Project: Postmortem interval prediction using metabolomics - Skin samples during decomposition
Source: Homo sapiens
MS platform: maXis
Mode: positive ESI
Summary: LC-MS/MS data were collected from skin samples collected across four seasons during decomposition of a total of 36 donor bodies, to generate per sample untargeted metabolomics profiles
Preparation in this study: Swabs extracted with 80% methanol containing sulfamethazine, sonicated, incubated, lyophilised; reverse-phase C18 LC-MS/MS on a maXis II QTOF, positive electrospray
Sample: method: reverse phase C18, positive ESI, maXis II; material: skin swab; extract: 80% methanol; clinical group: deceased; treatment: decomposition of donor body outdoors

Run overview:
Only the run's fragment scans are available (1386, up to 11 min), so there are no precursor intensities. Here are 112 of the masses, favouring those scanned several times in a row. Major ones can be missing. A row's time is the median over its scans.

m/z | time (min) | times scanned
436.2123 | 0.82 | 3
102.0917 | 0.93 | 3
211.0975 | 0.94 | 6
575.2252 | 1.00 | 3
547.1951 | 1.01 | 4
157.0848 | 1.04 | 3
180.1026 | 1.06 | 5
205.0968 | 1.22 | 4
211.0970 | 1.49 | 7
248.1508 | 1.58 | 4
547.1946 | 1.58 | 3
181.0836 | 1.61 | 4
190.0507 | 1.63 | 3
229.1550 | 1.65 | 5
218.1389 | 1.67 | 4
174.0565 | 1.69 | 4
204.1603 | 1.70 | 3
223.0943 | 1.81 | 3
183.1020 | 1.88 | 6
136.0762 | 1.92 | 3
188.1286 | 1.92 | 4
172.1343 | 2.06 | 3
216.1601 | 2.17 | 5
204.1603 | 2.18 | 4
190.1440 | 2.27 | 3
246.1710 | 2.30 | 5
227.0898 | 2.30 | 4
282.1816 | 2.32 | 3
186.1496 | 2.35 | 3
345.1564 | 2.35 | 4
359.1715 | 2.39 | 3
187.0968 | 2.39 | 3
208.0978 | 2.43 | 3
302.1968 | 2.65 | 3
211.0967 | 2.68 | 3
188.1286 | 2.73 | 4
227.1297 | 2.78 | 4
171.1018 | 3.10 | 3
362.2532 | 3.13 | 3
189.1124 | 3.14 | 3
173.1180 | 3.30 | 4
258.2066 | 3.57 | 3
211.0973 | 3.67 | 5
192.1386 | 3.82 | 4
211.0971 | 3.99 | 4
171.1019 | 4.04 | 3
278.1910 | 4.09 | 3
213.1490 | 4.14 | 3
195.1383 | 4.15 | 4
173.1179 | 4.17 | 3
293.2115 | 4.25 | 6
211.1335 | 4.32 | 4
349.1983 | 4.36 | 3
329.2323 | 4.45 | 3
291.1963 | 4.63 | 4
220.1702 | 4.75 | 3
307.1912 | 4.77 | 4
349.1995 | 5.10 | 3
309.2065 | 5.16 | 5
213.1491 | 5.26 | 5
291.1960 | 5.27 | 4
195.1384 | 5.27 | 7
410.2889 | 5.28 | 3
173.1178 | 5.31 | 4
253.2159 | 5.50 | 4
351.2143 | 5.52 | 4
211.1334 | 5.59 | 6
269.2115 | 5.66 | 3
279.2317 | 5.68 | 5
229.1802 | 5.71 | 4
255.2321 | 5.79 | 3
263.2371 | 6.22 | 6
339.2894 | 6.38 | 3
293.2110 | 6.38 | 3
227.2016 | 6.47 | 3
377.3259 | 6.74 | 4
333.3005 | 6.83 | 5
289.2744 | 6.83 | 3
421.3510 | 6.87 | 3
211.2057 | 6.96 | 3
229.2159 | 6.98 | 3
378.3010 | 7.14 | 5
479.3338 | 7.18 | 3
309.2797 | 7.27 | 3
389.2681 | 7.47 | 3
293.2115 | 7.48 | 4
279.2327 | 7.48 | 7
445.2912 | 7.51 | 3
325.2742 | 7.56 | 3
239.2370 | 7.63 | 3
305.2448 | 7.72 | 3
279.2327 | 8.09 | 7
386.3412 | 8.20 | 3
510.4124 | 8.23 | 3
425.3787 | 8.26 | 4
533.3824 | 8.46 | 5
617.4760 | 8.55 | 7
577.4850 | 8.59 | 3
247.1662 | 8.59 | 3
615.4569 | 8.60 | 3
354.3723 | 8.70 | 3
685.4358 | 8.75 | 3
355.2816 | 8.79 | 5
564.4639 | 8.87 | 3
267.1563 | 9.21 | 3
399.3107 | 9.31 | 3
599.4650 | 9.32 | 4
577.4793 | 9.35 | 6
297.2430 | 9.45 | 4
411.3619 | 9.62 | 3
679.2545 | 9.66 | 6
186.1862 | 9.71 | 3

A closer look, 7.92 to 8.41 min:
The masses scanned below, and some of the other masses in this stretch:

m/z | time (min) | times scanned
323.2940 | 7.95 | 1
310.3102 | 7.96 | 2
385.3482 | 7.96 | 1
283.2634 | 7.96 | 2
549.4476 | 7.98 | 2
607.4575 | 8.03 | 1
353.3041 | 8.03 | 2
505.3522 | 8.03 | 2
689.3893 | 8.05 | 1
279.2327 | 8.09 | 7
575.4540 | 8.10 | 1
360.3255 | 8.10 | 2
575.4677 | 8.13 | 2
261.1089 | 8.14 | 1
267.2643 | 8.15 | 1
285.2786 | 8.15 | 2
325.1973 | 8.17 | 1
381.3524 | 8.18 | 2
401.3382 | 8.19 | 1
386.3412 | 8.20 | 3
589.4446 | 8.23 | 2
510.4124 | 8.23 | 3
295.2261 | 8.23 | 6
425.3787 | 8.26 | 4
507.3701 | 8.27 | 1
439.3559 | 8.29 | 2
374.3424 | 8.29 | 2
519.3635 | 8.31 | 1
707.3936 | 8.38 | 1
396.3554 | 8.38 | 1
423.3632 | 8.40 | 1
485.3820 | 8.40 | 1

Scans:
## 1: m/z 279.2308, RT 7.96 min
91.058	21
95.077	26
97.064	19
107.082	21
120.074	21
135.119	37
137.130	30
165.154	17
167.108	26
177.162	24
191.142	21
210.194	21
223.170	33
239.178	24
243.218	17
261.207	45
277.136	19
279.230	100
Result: Best ion formula, uncertain: C18H31O2+. A better scan would help confirm this. Some main peaks are unassigned, so the spectrum may be mixed.

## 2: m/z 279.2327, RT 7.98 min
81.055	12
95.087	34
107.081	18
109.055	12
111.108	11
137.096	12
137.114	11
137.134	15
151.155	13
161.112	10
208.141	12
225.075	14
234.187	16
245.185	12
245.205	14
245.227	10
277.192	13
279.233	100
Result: Best ion formula, uncertain: C18H31O2+. A better scan would help confirm this.

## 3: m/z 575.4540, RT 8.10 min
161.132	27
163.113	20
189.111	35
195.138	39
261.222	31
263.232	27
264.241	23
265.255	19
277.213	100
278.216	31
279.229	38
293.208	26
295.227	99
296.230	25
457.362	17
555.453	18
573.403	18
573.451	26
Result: Precursor loses HF to 555.453.

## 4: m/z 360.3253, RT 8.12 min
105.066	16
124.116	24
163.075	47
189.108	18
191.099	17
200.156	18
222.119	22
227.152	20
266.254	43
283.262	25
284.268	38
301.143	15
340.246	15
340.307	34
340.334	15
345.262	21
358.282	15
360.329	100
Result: Composition C24H42NO+; not identified further. A better scan would help confirm this. Some main peaks are unassigned, so the spectrum may be mixed.

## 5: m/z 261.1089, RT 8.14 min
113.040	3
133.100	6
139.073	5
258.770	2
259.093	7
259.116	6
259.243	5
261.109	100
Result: Composition C13H18NaO4+; not identified further. Another ion of the same compound would help confirm this.

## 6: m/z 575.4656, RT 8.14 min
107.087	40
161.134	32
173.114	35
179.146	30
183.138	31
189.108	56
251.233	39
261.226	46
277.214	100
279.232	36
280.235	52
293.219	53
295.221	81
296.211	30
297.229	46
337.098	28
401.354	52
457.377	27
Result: Best ion formula, uncertain: C36H63O5+. A better scan would help confirm this. Some main peaks are unassigned, so the spectrum may be mixed.

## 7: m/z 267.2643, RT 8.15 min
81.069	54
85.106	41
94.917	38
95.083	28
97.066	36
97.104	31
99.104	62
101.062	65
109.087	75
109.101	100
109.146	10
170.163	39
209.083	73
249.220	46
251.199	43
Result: Best ion formula, uncertain: C18H35O+. A better scan would help confirm this.

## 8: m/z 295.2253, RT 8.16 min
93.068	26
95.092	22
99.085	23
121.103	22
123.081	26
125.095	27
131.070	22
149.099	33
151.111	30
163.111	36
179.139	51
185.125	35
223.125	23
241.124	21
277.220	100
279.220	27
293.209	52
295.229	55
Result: Best ion formula, uncertain: C18H31O3+. Some main peaks are unassigned, so the spectrum may be mixed.

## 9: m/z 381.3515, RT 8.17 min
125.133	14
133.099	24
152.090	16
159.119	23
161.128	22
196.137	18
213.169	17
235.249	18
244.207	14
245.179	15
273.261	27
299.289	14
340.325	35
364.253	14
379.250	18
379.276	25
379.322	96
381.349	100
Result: Best ion formula, uncertain: C28H45+. A better scan would help confirm this. Some main peaks are unassigned, so the spectrum may be mixed.

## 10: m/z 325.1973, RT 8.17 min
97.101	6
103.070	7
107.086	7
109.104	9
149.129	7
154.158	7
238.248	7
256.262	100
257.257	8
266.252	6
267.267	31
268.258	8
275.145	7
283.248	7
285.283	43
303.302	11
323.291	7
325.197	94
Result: Low-mass fragments fit 154.158 C10H20N+, 107.086 C8H11+, 97.101 C7H13+.

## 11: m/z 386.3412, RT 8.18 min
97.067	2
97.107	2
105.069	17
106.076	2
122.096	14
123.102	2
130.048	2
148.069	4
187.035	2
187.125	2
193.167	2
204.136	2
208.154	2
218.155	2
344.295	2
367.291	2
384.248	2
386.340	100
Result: Likely formula C26H43NO ([M+H]+, ion C26H44NO+). Confidence 0.90.
Peak assignments: 97.067: C6H9O+; 105.069: C8H9+; 122.096: C8H12N+; 218.155: C14H20NO+ (loss of C12H24); 344.295: C23H38NO+ (loss of C3H6); 386.340: C26H44NO+ precursor

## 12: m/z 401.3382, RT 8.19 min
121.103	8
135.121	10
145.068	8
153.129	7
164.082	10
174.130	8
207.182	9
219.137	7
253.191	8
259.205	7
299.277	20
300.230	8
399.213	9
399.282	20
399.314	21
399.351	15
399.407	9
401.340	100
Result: Best ion formula, uncertain: C27H45O2+. A better scan would help confirm this.

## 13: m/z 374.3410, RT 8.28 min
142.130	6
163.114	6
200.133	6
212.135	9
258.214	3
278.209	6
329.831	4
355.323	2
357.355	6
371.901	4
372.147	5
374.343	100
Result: Best ion formula, uncertain: C25H44NO+. A better scan would help confirm this.

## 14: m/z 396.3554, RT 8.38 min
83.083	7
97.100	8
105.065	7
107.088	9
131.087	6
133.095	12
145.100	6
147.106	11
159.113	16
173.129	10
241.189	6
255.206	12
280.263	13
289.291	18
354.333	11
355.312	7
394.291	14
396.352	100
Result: Low-mass fragments fit 97.100 C7H13+.

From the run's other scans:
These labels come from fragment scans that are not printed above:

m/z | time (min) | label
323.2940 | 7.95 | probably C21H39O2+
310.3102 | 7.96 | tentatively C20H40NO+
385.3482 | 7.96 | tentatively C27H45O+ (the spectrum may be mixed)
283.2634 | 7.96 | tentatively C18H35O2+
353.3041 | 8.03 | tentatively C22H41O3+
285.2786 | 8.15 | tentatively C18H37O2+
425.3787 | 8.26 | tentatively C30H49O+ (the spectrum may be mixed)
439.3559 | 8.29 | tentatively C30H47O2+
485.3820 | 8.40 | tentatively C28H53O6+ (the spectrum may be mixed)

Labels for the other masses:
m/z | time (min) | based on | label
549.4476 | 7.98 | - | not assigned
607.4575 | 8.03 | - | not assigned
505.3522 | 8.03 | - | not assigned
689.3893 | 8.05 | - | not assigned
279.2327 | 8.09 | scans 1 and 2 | tentatively C18H31O2+ (the spectrum may be mixed)
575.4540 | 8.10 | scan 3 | not assigned
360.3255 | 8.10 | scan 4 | probably C24H42NO+ (the spectrum may be mixed)
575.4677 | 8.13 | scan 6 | tentatively C36H63O5+ (the spectrum may be mixed)
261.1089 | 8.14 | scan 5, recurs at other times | probably C13H18NaO4+ (perhaps background, or a peak's tail)
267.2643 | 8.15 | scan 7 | tentatively C18H35O+
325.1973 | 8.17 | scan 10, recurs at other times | not assigned (perhaps background, or a peak's tail)
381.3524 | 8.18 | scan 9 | tentatively C28H45+ (the spectrum may be mixed)
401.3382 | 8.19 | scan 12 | tentatively C27H45O2+
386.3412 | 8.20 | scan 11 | probably C26H43NO [M+H]+
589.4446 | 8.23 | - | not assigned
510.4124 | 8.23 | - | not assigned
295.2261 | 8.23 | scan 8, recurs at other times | tentatively C18H31O3+ (the spectrum may be mixed) (perhaps background, or a peak's tail)
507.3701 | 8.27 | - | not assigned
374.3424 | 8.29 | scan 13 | tentatively C25H44NO+
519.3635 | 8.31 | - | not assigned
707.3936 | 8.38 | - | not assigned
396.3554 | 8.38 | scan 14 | not assigned
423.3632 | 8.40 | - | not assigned